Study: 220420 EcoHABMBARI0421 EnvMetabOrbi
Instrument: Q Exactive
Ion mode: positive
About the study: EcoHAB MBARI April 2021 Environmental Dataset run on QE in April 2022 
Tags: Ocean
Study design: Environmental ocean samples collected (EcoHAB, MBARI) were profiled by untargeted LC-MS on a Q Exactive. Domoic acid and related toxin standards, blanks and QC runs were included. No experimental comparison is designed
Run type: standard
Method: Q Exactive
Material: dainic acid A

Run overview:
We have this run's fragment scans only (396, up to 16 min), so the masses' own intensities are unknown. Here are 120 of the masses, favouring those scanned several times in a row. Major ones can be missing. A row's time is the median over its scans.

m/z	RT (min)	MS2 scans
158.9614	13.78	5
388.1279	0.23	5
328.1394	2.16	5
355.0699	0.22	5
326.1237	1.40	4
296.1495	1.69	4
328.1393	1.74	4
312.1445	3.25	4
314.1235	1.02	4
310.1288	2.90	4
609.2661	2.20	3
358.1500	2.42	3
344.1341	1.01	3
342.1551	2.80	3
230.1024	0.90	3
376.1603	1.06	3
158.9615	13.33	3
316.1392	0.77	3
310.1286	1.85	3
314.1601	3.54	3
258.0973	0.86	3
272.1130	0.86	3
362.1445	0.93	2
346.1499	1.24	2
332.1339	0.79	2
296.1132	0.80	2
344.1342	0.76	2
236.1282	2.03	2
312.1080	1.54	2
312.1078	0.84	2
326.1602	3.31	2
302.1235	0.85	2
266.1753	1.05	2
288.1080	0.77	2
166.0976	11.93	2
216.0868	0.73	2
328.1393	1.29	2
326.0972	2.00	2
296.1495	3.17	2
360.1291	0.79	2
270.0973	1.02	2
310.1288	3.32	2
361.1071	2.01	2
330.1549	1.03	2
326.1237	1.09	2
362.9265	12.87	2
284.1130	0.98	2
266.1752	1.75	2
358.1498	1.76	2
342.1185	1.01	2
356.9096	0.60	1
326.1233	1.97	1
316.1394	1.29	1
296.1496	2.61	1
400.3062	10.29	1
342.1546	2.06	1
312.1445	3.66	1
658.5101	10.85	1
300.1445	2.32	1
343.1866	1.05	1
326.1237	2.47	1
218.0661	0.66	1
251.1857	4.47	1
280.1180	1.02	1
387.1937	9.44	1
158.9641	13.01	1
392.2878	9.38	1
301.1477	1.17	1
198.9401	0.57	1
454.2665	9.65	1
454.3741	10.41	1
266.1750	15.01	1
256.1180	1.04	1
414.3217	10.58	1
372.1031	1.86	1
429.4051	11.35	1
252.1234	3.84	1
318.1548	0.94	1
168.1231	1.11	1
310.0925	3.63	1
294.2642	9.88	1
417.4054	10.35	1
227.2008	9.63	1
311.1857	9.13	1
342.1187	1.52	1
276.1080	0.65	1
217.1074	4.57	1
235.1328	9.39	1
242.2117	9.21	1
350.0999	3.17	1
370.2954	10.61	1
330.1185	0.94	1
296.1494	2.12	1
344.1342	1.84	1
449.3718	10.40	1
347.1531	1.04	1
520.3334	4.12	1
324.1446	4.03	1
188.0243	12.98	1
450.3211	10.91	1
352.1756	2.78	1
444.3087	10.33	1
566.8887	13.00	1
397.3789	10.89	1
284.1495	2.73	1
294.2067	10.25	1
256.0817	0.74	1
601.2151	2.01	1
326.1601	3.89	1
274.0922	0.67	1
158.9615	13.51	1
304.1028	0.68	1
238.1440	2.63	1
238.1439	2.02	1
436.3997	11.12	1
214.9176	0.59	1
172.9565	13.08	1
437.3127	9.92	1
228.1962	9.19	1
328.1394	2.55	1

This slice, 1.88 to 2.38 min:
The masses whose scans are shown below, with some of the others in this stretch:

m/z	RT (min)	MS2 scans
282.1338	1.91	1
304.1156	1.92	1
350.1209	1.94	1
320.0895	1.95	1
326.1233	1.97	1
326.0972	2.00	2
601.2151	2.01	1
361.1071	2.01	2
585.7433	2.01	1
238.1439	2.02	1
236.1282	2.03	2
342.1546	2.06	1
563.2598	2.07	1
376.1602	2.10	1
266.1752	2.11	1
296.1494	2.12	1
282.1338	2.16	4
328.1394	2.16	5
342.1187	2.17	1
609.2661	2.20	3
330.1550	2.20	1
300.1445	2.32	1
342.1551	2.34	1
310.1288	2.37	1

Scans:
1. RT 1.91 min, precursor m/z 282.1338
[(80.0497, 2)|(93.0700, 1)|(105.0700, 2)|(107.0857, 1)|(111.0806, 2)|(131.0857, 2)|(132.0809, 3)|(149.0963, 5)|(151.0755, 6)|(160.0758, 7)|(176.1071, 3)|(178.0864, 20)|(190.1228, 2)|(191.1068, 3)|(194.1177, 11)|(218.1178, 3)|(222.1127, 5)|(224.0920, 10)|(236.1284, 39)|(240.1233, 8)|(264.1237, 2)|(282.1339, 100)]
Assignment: Ion formula C14H20NO5+; adduct and structure open. Class: Carboxylic acids and derivatives.
Fragment ions: 80.0497: C5H6N+ | 105.0700: C8H9+ | 111.0806: C7H11O+ | 131.0857: C10H11+ | 132.0809: C9H10N+ | 149.0963: C10H13O+ | 151.0755: C9H11O2+ | 160.0758: C10H10NO+ | 176.1071: C11H14NO+ | 178.0864: C10H12NO2+ | 190.1228: C12H16NO+ (loss of C2H4O4) | 191.1068: C12H15O2+ (loss of C2H5NO3) | 194.1177: C11H16NO2+ (loss of C3H4O3) | 218.1178: C13H16NO2+ (loss of CH2O2 + H2O) | 222.1127: C12H16NO3+ (loss of C2H4O2) | 224.0920: C11H14NO4+ (loss of C3H6O) | 236.1284: C13H18NO3+ (loss of CH2O2) | 240.1233: C12H18NO4+ (loss of C2H2O) | 264.1237: C14H18NO4+ (loss of H2O) | 282.1339: precursor

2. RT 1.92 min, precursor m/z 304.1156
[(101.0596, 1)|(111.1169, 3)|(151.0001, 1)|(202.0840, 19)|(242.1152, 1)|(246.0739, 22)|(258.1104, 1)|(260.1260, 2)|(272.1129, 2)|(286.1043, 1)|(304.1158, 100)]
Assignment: Likely formula C14H19NO5 ([M+Na]+, ion C14H19NNaO5+).
Fragment ions: 101.0596: C5H9O2+ | 111.1169: C8H15+ | 151.0001: C5H4NaO4+ | 202.0840: C10H13NNaO2+ | 242.1152: C13H17NNaO2+ (loss of CH2O3) | 246.0739: C11H13NNaO4+ (loss of C3H6O) | 258.1104: C13H17NNaO3+ (loss of CH2O2) | 260.1260: C13H19NNaO3+ (loss of CO2) | 304.1158: precursor
Ranked candidates for C14H19NO5 [M+Na]+: CN1C(=CC=C2C(=O)OC(C)(C)OC2=O)OCC1(C)C: 0.19 | CC1CCC2=NOC(C3C(=O)OC(C)(C)OC3=O)C2C1: 0.07 | COc1ccc(NC(C(=O)O)C2COC(C)(C)O2)cc1: 0.03 | not listed: 0.71

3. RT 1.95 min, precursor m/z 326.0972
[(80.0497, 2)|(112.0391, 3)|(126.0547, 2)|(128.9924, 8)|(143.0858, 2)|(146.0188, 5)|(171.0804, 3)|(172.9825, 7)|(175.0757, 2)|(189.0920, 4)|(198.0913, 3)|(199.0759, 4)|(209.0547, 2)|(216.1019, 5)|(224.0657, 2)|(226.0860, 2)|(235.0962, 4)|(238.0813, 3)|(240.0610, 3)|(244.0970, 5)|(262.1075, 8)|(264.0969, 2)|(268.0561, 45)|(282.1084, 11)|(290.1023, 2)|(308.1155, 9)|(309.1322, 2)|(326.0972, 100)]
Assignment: Comes out with scan 2, and together they fit one molecule, C14H19NO5, as [M+Na]+ there and [M+2Na-H]+ here. Going by this scan only: Precursor loses CO2 to 282.1084. Low-mass fragments fit 112.0391 C5H6NO2+. No formula scored well. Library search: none.

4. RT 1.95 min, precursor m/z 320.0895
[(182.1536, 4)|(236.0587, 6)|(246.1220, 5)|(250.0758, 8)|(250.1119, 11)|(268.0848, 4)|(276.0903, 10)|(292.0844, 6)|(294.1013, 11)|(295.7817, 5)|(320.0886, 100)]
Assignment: Elutes with scan 2, and together they fit one molecule, C14H19NO5, as [M+Na]+ there and [M+K]+ here. That would make the ion C14H19KNO5+.

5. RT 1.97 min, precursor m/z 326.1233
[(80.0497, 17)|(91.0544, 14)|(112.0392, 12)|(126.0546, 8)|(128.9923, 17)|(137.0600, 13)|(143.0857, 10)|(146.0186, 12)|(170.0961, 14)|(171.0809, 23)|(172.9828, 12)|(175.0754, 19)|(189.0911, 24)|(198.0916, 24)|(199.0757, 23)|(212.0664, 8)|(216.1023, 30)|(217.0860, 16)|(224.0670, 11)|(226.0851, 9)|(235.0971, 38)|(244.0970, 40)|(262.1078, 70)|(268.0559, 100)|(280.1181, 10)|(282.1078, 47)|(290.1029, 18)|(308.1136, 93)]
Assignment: Likely formula C15H19NO7 ([M+H]+, ion C15H20NO7+).
Fragment ions: 80.0497: C5H6N+ | 91.0544: C7H7+ | 112.0392: C5H6NO2+ | 126.0546: C6H8NO2+ | 137.0600: C8H9O2+ | 143.0857: C11H11+ | 170.0961: C12H12N+ | 171.0809: C12H11O+ | 175.0754: C11H11O2+ | 189.0911: C12H13O2+ | 198.0916: C13H12NO+ | 199.0757: C13H11O2+ | 216.1023: C13H14NO2+ | 217.0860: C13H13O3+ | 235.0971: C13H15O4+ (loss of C2H5NO3) | 244.0970: C14H14NO3+ | 262.1078: C14H16NO4+ (loss of CH2O2 + H2O) | 280.1181: C14H18NO5+ (loss of CH2O2) | 290.1029: C15H16NO5+ (loss of 2 H2O) | 308.1136: C15H18NO6+ (loss of H2O)

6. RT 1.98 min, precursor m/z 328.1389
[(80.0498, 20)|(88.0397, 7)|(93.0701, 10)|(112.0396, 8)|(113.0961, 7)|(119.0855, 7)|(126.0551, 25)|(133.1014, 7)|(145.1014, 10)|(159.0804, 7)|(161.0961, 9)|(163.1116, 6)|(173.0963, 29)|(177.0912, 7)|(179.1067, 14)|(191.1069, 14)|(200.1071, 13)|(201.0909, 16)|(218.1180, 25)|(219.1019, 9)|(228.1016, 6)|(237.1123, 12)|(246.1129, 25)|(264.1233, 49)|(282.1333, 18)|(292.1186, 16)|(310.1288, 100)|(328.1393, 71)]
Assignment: Likely formula C15H21NO7 ([M+H]+, ion C15H22NO7+). Class: Carboxylic acids and derivatives.
Fragment ions: 80.0498: C5H6N+ | 88.0397: C3H6NO2+ | 93.0701: C7H9+ | 112.0396: C5H6NO2+ | 113.0961: C7H13O+ | 119.0855: C9H11+ | 126.0551: C6H8NO2+ | 133.1014: C10H13+ | 145.1014: C11H13+ | 159.0804: C11H11O+ | 161.0961: C11H13O+ | 163.1116: C11H15O+ | 173.0963: C12H13O+ | 177.0912: C11H13O2+ | 179.1067: C11H15O2+ | 191.1069: C12H15O2+ | 200.1071: C13H14NO+ | 201.0909: C13H13O2+ | 218.1180: C13H16NO2+ | 219.1019: C13H15O3+ | 228.1016: C14H14NO2+ | 237.1123: C13H17O4+ (loss of C2H5NO3) | 246.1129: C14H16NO3+ | 264.1233: C14H18NO4+ (loss of CH2O2 + H2O) | 282.1333: C14H20NO5+ (loss of CH2O2) | 292.1186: C15H18NO5+ (loss of 2 H2O) | 310.1288: C15H20NO6+ (loss of H2O) | 328.1393: precursor
Ranked candidates for C15H21NO7 [M+H]+: CC(=CC1OC(=O)C(C)C1O)C1CNC(C(=O)O)C1CC(=O)O: 0.09 | CC(=CCC(=O)C(C)C(=O)O)C1CNC(C(=O)O)C1CC(=O)O: 0.05 | not listed: 0.86

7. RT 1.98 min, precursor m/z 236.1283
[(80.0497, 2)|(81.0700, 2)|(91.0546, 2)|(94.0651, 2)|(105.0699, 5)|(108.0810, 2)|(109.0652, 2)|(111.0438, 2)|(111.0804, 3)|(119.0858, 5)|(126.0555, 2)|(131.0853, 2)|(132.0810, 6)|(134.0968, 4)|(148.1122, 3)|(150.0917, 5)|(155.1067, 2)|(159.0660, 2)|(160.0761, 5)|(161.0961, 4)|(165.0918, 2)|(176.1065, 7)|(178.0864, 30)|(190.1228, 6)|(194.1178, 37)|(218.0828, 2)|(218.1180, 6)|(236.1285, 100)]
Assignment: Ion formula C13H18NO3+; adduct and structure open.
Fragment ions: 80.0497: C5H6N+ | 81.0700: C6H9+ | 91.0546: C7H7+ | 94.0651: C6H8N+ | 105.0699: C8H9+ | 108.0810: C7H10N+ | 109.0652: C7H9O+ | 111.0438: C6H7O2+ | 111.0804: C7H11O+ | 119.0858: C9H11+ | 126.0555: C6H8NO2+ | 131.0853: C10H11+ | 132.0810: C9H10N+ | 134.0968: C9H12N+ | 148.1122: C10H14N+ (loss of C3H4O3) | 150.0917: C9H12NO+ (loss of C4H6O2) | 155.1067: C9H15O2+ (loss of C4H3NO) | 160.0761: C10H10NO+ (loss of C3H8O2) | 161.0961: C11H13O+ (loss of C2H5NO2) | 165.0918: C10H13O2+ (loss of C3H5NO) | 176.1065: C11H14NO+ (loss of C2H4O2) | 178.0864: C10H12NO2+ (loss of C3H6O) | 190.1228: C12H16NO+ (loss of CH2O2) | 194.1178: C11H16NO2+ (loss of C2H2O) | 218.1180: C13H16NO2+ (loss of H2O) | 236.1285: precursor

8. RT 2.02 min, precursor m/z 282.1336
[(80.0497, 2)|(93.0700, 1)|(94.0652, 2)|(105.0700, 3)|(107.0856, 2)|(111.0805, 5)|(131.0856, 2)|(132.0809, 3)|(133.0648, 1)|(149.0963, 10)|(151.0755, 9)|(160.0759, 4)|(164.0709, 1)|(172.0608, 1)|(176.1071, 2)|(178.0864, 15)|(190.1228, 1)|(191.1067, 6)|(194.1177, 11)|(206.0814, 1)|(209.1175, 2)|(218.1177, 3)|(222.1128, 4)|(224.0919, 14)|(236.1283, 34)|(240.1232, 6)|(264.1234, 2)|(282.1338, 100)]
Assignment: Ion formula C14H20NO5+; adduct and structure open. Class: Carboxylic acids and derivatives.
Fragment ions: 80.0497: C5H6N+ | 94.0652: C6H8N+ | 105.0700: C8H9+ | 107.0856: C8H11+ | 111.0805: C7H11O+ | 131.0856: C10H11+ | 132.0809: C9H10N+ | 149.0963: C10H13O+ | 151.0755: C9H11O2+ | 160.0759: C10H10NO+ | 176.1071: C11H14NO+ | 178.0864: C10H12NO2+ | 190.1228: C12H16NO+ (loss of C2H4O4) | 191.1067: C12H15O2+ (loss of C2H5NO3) | 194.1177: C11H16NO2+ (loss of C3H4O3) | 206.0814: C11H12NO3+ (loss of C3H8O2) | 209.1175: C12H17O3+ (loss of C2H3NO2) | 218.1177: C13H16NO2+ (loss of CH2O2 + H2O) | 222.1128: C12H16NO3+ (loss of C2H4O2) | 224.0919: C11H14NO4+ (loss of C3H6O) | 236.1283: C13H18NO3+ (loss of CH2O2) | 240.1232: C12H18NO4+ (loss of C2H2O) | 264.1234: C14H18NO4+ (loss of H2O) | 282.1338: precursor

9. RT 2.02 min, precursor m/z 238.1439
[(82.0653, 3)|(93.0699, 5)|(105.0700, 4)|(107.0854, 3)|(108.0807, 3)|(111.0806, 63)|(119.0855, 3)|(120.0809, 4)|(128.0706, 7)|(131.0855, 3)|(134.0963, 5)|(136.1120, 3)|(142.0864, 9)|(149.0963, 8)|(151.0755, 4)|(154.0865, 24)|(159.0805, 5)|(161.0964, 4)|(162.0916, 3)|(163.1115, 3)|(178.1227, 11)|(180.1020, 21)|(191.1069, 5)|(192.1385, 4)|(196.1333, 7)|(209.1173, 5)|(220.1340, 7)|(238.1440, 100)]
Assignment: Likely formula C13H19NO3 ([M+H]+, ion C13H20NO3+).
Fragment ions: 82.0653: C5H8N+ | 93.0699: C7H9+ | 105.0700: C8H9+ | 107.0854: C8H11+ | 108.0807: C7H10N+ | 111.0806: C7H11O+ | 119.0855: C9H11+ | 120.0809: C8H10N+ | 128.0706: C6H10NO2+ | 131.0855: C10H11+ | 134.0963: C9H12N+ | 136.1120: C9H14N+ | 142.0864: C7H12NO2+ (loss of C6H8O) | 149.0963: C10H13O+ (loss of C3H7NO2) | 151.0755: C9H11O2+ (loss of C4H9NO) | 154.0865: C8H12NO2+ (loss of C5H8O) | 159.0805: C11H11O+ | 161.0964: C11H13O+ (loss of C2H7NO2) | 162.0916: C10H12NO+ (loss of C3H8O2) | 163.1115: C11H15O+ (loss of C2H5NO2) | 178.1227: C11H16NO+ (loss of C2H4O2) | 180.1020: C10H14NO2+ (loss of C3H6O) | 191.1069: C12H15O2+ (loss of CH5NO) | 192.1385: C12H18NO+ (loss of CH2O2) | 196.1333: C11H18NO2+ (loss of C2H2O) | 209.1173: C12H17O3+ (loss of CH3N) | 220.1340: C13H18NO2+ (loss of H2O) | 238.1440: precursor

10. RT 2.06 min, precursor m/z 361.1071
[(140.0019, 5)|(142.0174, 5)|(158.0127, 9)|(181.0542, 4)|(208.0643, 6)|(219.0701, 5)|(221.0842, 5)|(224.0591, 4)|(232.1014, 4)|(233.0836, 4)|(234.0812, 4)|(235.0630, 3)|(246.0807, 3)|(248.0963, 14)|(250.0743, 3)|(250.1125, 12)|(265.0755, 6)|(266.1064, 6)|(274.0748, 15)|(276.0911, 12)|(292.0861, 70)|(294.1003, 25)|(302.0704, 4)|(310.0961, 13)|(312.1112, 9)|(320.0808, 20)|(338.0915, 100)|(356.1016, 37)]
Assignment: Likely metal adduct ion.

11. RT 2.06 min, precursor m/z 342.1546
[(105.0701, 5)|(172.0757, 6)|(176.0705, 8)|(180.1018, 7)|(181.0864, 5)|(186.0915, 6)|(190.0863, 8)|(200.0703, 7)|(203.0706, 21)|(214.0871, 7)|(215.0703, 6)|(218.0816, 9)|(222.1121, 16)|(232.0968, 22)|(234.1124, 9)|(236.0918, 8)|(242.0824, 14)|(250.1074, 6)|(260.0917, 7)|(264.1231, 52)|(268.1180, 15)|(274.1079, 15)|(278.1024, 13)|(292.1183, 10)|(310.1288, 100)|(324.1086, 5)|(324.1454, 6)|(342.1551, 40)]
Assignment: Tentative composition C16H24NO7+.
Fragment ions: 105.0701: C8H9+ | 172.0757: C11H10NO+ | 176.0705: C10H10NO2+ | 180.1018: C10H14NO2+ | 181.0864: C10H13O3+ | 186.0915: C12H12NO+ | 190.0863: C11H12NO2+ | 214.0871: C13H12NO2+ | 215.0703: C13H11O3+ | 222.1121: C12H16NO3+ | 232.0968: C13H14NO3+ | 234.1124: C13H16NO3+ | 236.0918: C12H14NO4+ | 242.0824: C14H12NO3+ | 250.1074: C13H16NO4+ (loss of C3H8O3) | 260.0917: C14H14NO4+ | 264.1231: C14H18NO4+ (loss of C2H6O3) | 268.1180: C13H18NO5+ (loss of C3H6O2) | 274.1079: C15H16NO4+ | 278.1024: C14H16NO5+ | 292.1183: C15H18NO5+ | 310.1288: C15H20NO6+ (loss of CH4O) | 324.1454: C16H22NO6+ (loss of H2O) | 342.1551: precursor

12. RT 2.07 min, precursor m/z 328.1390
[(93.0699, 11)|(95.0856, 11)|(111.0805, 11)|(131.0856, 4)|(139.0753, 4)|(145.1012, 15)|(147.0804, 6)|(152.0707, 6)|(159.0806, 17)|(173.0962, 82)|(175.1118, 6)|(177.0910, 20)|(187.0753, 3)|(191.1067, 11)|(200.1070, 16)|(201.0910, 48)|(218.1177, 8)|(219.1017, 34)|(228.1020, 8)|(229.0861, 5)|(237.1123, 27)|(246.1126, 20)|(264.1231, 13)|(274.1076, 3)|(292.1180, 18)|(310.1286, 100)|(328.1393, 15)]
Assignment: Ion formula C15H22NO7+; adduct and structure open. Class: Carboxylic acids and derivatives.
Fragment ions: 93.0699: C7H9+ | 95.0856: C7H11+ | 111.0805: C7H11O+ | 131.0856: C10H11+ | 145.1012: C11H13+ | 147.0804: C10H11O+ | 152.0707: C8H10NO2+ | 159.0806: C11H11O+ | 173.0962: C12H13O+ | 175.1118: C12H15O+ | 177.0910: C11H13O2+ | 191.1067: C12H15O2+ | 200.1070: C13H14NO+ | 201.0910: C13H13O2+ | 218.1177: C13H16NO2+ | 219.1017: C13H15O3+ | 228.1020: C14H14NO2+ | 229.0861: C14H13O3+ | 237.1123: C13H17O4+ (loss of C2H5NO3) | 246.1126: C14H16NO3+ | 264.1231: C14H18NO4+ (loss of CH2O2 + H2O) | 292.1180: C15H18NO5+ (loss of 2 H2O) | 310.1286: C15H20NO6+ (loss of H2O) | 328.1393: precursor

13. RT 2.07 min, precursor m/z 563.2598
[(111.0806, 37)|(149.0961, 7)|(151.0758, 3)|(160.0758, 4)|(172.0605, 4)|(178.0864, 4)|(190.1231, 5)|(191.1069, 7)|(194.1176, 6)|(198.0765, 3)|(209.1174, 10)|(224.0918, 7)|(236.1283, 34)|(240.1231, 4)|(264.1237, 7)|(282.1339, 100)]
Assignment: Tentative composition C28H39N2O10+.
Fragment ions: 111.0806: C7H11O+ | 149.0961: C10H13O+ | 160.0758: C10H10NO+ | 190.1231: C12H16NO+ | 191.1069: C12H15O2+ | 194.1176: C11H16NO2+ | 209.1174: C12H17O3+ | 224.0918: C11H14NO4+ | 236.1283: C13H18NO3+ | 264.1237: C14H18NO4+ | 282.1339: C14H20NO5+

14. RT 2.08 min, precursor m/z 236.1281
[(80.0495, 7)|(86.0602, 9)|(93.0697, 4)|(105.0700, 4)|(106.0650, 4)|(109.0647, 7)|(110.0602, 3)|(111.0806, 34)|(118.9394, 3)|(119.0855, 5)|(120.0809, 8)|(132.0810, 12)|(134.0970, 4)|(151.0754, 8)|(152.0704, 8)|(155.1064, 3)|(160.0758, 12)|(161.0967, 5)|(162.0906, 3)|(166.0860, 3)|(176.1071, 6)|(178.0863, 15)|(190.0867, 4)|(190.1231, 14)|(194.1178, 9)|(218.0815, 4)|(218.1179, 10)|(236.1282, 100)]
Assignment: Ion formula C13H18NO3+; adduct and structure open.
Fragment ions: 80.0495: C5H6N+ | 86.0602: C4H8NO+ | 93.0697: C7H9+ | 105.0700: C8H9+ | 106.0650: C7H8N+ | 109.0647: C7H9O+ | 110.0602: C6H8NO+ | 111.0806: C7H11O+ | 119.0855: C9H11+ | 120.0809: C8H10N+ | 132.0810: C9H10N+ | 134.0970: C9H12N+ | 151.0754: C9H11O2+ (loss of C4H7NO) | 152.0704: C8H10NO2+ (loss of C5H8O) | 155.1064: C9H15O2+ (loss of C4H3NO) | 160.0758: C10H10NO+ (loss of C3H8O2) | 161.0967: C11H13O+ (loss of C2H5NO2) | 162.0906: C10H12NO+ (loss of C3H6O2) | 166.0860: C9H12NO2+ (loss of C4H6O) | 176.1071: C11H14NO+ (loss of C2H4O2) | 178.0863: C10H12NO2+ (loss of C3H6O) | 190.0867: C11H12NO2+ (loss of C2H6O) | 190.1231: C12H16NO+ (loss of CH2O2) | 194.1178: C11H16NO2+ (loss of C2H2O) | 218.1179: C13H16NO2+ (loss of H2O) | 236.1282: precursor

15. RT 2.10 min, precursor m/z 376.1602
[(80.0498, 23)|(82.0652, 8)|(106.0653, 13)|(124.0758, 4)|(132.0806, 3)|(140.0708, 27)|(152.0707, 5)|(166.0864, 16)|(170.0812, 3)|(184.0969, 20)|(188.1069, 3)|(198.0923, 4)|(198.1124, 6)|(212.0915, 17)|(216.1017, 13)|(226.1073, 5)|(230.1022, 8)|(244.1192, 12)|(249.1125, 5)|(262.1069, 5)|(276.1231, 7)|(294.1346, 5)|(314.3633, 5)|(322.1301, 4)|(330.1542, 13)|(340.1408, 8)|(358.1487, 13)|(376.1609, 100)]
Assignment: Ion formula C16H26NO9+; adduct and structure open.
Fragment ions: 80.0498: C5H6N+ | 82.0652: C5H8N+ | 106.0653: C7H8N+ | 124.0758: C7H10NO+ | 132.0806: C9H10N+ | 140.0708: C7H10NO2+ | 152.0707: C8H10NO2+ | 166.0864: C9H12NO2+ | 170.0812: C8H12NO3+ | 184.0969: C9H14NO3+ | 188.1069: C12H14NO+ | 198.0923: C13H12NO+ | 198.1124: C10H16NO3+ | 212.0915: C10H14NO4+ | 216.1017: C13H14NO2+ | 226.1073: C11H16NO4+ | 230.1022: C10H16NO5+ | 244.1192: C11H18NO5+ | 249.1125: C14H17O4+ | 262.1069: C14H16NO4+ | 276.1231: C15H18NO4+ | 294.1346: C15H20NO5+ | 330.1542: C15H24NO7+ (loss of CH2O2) | 376.1609: precursor

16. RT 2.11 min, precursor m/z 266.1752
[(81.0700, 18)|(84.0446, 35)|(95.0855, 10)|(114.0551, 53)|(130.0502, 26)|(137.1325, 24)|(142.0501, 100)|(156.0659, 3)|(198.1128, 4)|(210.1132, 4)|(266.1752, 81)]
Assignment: Ion formula C15H24NO3+; adduct and structure open.
Fragment ions: 81.0700: C6H9+ | 84.0446: C4H6NO+ | 95.0855: C7H11+ | 114.0551: C5H8NO2+ | 130.0502: C5H8NO3+ | 137.1325: C10H17+ | 142.0501: C6H8NO3+ | 198.1128: C10H16NO3+ (loss of C5H8) | 210.1132: C11H16NO3+ (loss of C4H8) | 266.1752: precursor

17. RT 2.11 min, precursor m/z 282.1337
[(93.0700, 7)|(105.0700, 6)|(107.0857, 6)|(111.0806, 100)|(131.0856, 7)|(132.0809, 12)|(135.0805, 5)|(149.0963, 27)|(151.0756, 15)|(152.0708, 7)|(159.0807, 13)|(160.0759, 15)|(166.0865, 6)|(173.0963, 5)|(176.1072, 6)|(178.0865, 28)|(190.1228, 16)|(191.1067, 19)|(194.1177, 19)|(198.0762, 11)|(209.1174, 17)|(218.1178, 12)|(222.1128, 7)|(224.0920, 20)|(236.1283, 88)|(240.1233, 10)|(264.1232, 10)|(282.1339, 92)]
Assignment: Ion formula C14H20NO5+; adduct and structure open.
Fragment ions: 93.0700: C7H9+ | 105.0700: C8H9+ | 107.0857: C8H11+ | 111.0806: C7H11O+ | 131.0856: C10H11+ | 132.0809: C9H10N+ | 135.0805: C9H11O+ | 149.0963: C10H13O+ | 151.0756: C9H11O2+ | 152.0708: C8H10NO2+ | 159.0807: C11H11O+ | 160.0759: C10H10NO+ | 166.0865: C9H12NO2+ | 173.0963: C12H13O+ | 176.1072: C11H14NO+ | 178.0865: C10H12NO2+ | 190.1228: C12H16NO+ (loss of C2H4O4) | 191.1067: C12H15O2+ (loss of C2H5NO3) | 194.1177: C11H16NO2+ (loss of C3H4O3) | 198.0762: C9H12NO4+ (loss of C5H8O) | 209.1174: C12H17O3+ (loss of C2H3NO2) | 218.1178: C13H16NO2+ (loss of CH2O2 + H2O) | 222.1128: C12H16NO3+ (loss of C2H4O2) | 224.0920: C11H14NO4+ (loss of C3H6O) | 236.1283: C13H18NO3+ (loss of CH2O2) | 240.1233: C12H18NO4+ (loss of C2H2O) | 264.1232: C14H18NO4+ (loss of H2O) | 282.1339: precursor

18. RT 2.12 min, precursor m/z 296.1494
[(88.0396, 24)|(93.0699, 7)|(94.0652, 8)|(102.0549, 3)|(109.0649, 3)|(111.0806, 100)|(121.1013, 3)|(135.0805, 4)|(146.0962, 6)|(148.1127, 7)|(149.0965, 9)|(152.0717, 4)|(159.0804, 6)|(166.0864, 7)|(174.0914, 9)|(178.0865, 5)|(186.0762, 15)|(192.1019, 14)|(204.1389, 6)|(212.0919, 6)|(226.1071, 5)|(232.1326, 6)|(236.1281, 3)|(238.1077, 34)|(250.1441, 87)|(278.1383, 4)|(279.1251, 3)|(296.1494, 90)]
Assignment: Tentative composition C15H22NO5+.
Fragment ions: 88.0396: C3H6NO2+ | 93.0699: C7H9+ | 94.0652: C6H8N+ | 111.0806: C7H11O+ | 146.0962: C10H12N+ | 148.1127: C10H14N+ | 149.0965: C10H13O+ | 159.0804: C11H11O+ | 166.0864: C9H12NO2+ | 174.0914: C11H12NO+ | 178.0865: C10H12NO2+ | 186.0762: C8H12NO4+ | 192.1019: C11H14NO2+ | 204.1389: C13H18NO+ (loss of C2H4O4) | 212.0919: C10H14NO4+ (loss of C5H8O) | 226.1071: C11H16NO4+ (loss of C4H6O) | 232.1326: C14H18NO2+ (loss of CH2O2 + H2O) | 238.1077: C12H16NO4+ (loss of C3H6O) | 250.1441: C14H20NO3+ (loss of CH2O2) | 296.1494: precursor

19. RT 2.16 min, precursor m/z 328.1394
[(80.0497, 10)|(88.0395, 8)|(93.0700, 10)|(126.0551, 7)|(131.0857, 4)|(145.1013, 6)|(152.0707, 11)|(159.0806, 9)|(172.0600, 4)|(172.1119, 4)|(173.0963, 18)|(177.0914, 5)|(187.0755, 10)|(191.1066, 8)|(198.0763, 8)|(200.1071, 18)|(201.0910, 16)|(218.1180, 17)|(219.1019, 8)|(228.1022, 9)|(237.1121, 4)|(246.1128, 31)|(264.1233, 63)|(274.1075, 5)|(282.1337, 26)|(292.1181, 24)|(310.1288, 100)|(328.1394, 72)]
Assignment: Likely formula C15H21NO7 ([M+H]+, ion C15H22NO7+). Class: Carboxylic acids and derivatives.
Fragment ions: 80.0497: C5H6N+ | 88.0395: C3H6NO2+ | 93.0700: C7H9+ | 126.0551: C6H8NO2+ | 131.0857: C10H11+ | 145.1013: C11H13+ | 152.0707: C8H10NO2+ | 159.0806: C11H11O+ | 172.1119: C12H14N+ | 173.0963: C12H13O+ | 177.0914: C11H13O2+ | 187.0755: C12H11O2+ | 191.1066: C12H15O2+ | 198.0763: C9H12NO4+ | 200.1071: C13H14NO+ | 201.0910: C13H13O2+ | 218.1180: C13H16NO2+ | 219.1019: C13H15O3+ | 228.1022: C14H14NO2+ | 237.1121: C13H17O4+ (loss of C2H5NO3) | 246.1128: C14H16NO3+ | 264.1233: C14H18NO4+ (loss of CH2O2 + H2O) | 274.1075: C15H16NO4+ (loss of 3 H2O) | 282.1337: C14H20NO5+ (loss of CH2O2) | 292.1181: C15H18NO5+ (loss of 2 H2O) | 310.1288: C15H20NO6+ (loss of H2O) | 328.1394: precursor
Ranked candidates for C15H21NO7 [M+H]+: CC(=CC1OC(=O)C(C)C1O)C1CNC(C(=O)O)C1CC(=O)O: 0.08 | CC(=CCC(=O)C(C)C(=O)O)C1CNC(C(=O)O)C1CC(=O)O: 0.05 | not listed: 0.87

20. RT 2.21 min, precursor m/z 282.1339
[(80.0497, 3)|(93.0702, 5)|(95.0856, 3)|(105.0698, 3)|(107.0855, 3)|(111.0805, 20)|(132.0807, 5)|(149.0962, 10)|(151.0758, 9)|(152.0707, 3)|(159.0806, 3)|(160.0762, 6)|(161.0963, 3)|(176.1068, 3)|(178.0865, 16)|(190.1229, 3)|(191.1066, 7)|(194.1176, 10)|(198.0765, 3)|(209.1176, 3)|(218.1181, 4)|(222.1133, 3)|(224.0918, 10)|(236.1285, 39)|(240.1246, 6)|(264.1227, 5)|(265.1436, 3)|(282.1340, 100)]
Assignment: Ion formula C14H20NO5+; adduct and structure open. Class: Carboxylic acids and derivatives.
Fragment ions: 80.0497: C5H6N+ | 93.0702: C7H9+ | 95.0856: C7H11+ | 105.0698: C8H9+ | 107.0855: C8H11+ | 111.0805: C7H11O+ | 132.0807: C9H10N+ | 149.0962: C10H13O+ | 151.0758: C9H11O2+ | 152.0707: C8H10NO2+ | 159.0806: C11H11O+ | 160.0762: C10H10NO+ | 161.0963: C11H13O+ | 176.1068: C11H14NO+ | 178.0865: C10H12NO2+ | 190.1229: C12H16NO+ (loss of C2H4O4) | 191.1066: C12H15O2+ (loss of C2H5NO3) | 194.1176: C11H16NO2+ (loss of C3H4O3) | 198.0765: C9H12NO4+ (loss of C5H8O) | 209.1176: C12H17O3+ (loss of C2H3NO2) | 218.1181: C13H16NO2+ (loss of CH2O2 + H2O) | 222.1133: C12H16NO3+ (loss of C2H4O2) | 224.0918: C11H14NO4+ (loss of C3H6O) | 236.1285: C13H18NO3+ (loss of CH2O2) | 264.1227: C14H18NO4+ (loss of H2O) | 282.1340: precursor

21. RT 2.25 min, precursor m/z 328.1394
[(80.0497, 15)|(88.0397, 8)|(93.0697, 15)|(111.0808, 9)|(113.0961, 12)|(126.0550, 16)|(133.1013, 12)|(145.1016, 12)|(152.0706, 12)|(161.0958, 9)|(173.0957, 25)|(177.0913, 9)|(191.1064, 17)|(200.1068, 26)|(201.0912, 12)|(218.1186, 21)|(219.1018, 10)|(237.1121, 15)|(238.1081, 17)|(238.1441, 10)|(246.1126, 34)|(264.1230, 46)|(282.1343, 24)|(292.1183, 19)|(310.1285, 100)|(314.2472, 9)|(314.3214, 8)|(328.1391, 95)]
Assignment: Likely formula C15H21NO7 ([M+H]+, ion C15H22NO7+). Class: Carboxylic acids and derivatives.
Fragment ions: 80.0497: C5H6N+ | 88.0397: C3H6NO2+ | 93.0697: C7H9+ | 111.0808: C7H11O+ | 113.0961: C7H13O+ | 126.0550: C6H8NO2+ | 133.1013: C10H13+ | 145.1016: C11H13+ | 152.0706: C8H10NO2+ | 161.0958: C11H13O+ | 173.0957: C12H13O+ | 177.0913: C11H13O2+ | 191.1064: C12H15O2+ | 200.1068: C13H14NO+ | 201.0912: C13H13O2+ | 218.1186: C13H16NO2+ | 219.1018: C13H15O3+ | 237.1121: C13H17O4+ (loss of C2H5NO3) | 238.1081: C12H16NO4+ (loss of C3H6O3) | 238.1441: C13H20NO3+ (loss of C2H2O4) | 246.1126: C14H16NO3+ | 264.1230: C14H18NO4+ (loss of CH2O2 + H2O) | 282.1343: C14H20NO5+ (loss of CH2O2) | 292.1183: C15H18NO5+ (loss of 2 H2O) | 310.1285: C15H20NO6+ (loss of H2O) | 328.1391: precursor
Ranked candidates for C15H21NO7 [M+H]+: CC(=CC1OC(=O)C(C)C1O)C1CNC(C(=O)O)C1CC(=O)O: 0.09 | CC(=CCC(=O)C(C)C(=O)O)C1CNC(C(=O)O)C1CC(=O)O: 0.05 | not listed: 0.86

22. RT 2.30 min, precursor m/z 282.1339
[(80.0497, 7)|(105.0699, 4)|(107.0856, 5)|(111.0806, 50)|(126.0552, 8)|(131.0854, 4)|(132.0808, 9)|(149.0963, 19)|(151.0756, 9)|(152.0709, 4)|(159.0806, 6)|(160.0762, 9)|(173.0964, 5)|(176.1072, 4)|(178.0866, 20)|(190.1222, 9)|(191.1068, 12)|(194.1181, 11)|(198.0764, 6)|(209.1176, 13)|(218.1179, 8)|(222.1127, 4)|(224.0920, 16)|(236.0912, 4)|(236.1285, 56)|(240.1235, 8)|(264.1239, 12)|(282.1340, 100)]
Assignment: Ion formula C14H20NO5+; adduct and structure open. Class: Carboxylic acids and derivatives.
Fragment ions: 80.0497: C5H6N+ | 105.0699: C8H9+ | 107.0856: C8H11+ | 111.0806: C7H11O+ | 126.0552: C6H8NO2+ | 131.0854: C10H11+ | 132.0808: C9H10N+ | 149.0963: C10H13O+ | 151.0756: C9H11O2+ | 152.0709: C8H10NO2+ | 159.0806: C11H11O+ | 160.0762: C10H10NO+ | 173.0964: C12H13O+ | 176.1072: C11H14NO+ | 178.0866: C10H12NO2+ | 190.1222: C12H16NO+ (loss of C2H4O4) | 191.1068: C12H15O2+ (loss of C2H5NO3) | 194.1181: C11H16NO2+ (loss of C3H4O3) | 198.0764: C9H12NO4+ (loss of C5H8O) | 209.1176: C12H17O3+ (loss of C2H3NO2) | 218.1179: C13H16NO2+ (loss of CH2O2 + H2O) | 222.1127: C12H16NO3+ (loss of C2H4O2) | 224.0920: C11H14NO4+ (loss of C3H6O) | 236.0912: C12H14NO4+ (loss of C2H6O) | 236.1285: C13H18NO3+ (loss of CH2O2) | 240.1235: C12H18NO4+ (loss of C2H2O) | 264.1239: C14H18NO4+ (loss of H2O) | 282.1340: precursor

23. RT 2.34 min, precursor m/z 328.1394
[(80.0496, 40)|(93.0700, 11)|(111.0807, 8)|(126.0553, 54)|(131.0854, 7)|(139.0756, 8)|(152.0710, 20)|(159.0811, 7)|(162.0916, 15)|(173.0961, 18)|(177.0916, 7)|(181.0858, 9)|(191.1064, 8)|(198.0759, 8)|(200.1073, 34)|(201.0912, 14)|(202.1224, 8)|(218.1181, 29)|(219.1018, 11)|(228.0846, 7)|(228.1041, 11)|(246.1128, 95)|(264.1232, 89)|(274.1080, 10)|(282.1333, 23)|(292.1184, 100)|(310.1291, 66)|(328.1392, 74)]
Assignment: Likely formula C15H21NO7 ([M+H]+, ion C15H22NO7+). Class: Carboxylic acids and derivatives.
Fragment ions: 80.0496: C5H6N+ | 93.0700: C7H9+ | 111.0807: C7H11O+ | 126.0553: C6H8NO2+ | 131.0854: C10H11+ | 139.0756: C8H11O2+ | 152.0710: C8H10NO2+ | 159.0811: C11H11O+ | 162.0916: C10H12NO+ | 173.0961: C12H13O+ | 177.0916: C11H13O2+ | 181.0858: C10H13O3+ | 191.1064: C12H15O2+ | 198.0759: C9H12NO4+ | 200.1073: C13H14NO+ | 201.0912: C13H13O2+ | 202.1224: C13H16NO+ | 218.1181: C13H16NO2+ | 219.1018: C13H15O3+ | 246.1128: C14H16NO3+ | 264.1232: C14H18NO4+ (loss of CH2O2 + H2O) | 274.1080: C15H16NO4+ (loss of 3 H2O) | 282.1333: C14H20NO5+ (loss of CH2O2) | 292.1184: C15H18NO5+ (loss of 2 H2O) | 310.1291: C15H20NO6+ (loss of H2O) | 328.1392: precursor
Ranked candidates for C15H21NO7 [M+H]+: CC(=CC1OC(=O)C(C)C1O)C1CNC(C(=O)O)C1CC(=O)O: 0.21 | CC(=CCC(=O)C(C)C(=O)O)C1CNC(C(=O)O)C1CC(=O)O: 0.05 | CC(=CC=CC(CO)C(=O)O)C1CNC(C(=O)O)C1CC(=O)O (in silico): 0.04 | not listed: 0.70

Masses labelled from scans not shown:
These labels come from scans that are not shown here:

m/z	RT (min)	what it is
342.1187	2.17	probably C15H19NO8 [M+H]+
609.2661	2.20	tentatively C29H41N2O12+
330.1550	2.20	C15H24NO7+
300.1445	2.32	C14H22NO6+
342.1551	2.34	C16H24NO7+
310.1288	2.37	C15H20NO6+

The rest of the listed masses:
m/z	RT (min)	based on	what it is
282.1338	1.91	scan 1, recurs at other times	C14H20NO5+ (perhaps background, or a peak's tail)
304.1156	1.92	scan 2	probably C14H19NO5 [M+Na]+
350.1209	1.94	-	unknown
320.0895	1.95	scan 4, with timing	probably [M+K]+ of the molecule that gives 304.1156 (C14H19NO5)
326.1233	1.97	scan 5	probably C15H19NO7 [M+H]+
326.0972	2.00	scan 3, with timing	probably [M+2Na-H]+ of the molecule that gives 304.1156 (C14H19NO5)
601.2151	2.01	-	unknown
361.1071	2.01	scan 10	probably a metal adduct ion
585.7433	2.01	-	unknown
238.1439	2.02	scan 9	probably C13H19NO3 [M+H]+
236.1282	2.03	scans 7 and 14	C13H18NO3+
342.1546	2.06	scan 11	tentatively C16H24NO7+
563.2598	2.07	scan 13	tentatively C28H39N2O10+
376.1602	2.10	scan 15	C16H26NO9+
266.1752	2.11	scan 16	C15H24NO3+
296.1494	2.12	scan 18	tentatively C15H22NO5+
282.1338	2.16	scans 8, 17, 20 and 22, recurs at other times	C14H20NO5+ (perhaps background, or a peak's tail)
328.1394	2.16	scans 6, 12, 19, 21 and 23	probably C15H21NO7 [M+H]+

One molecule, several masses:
- At 1.92 min, 3 masses probably come from one molecule, C14H19NO5: 304.1156 [M+Na]+, 320.0895 [M+K]+ and 326.0972 [M+2Na-H]+.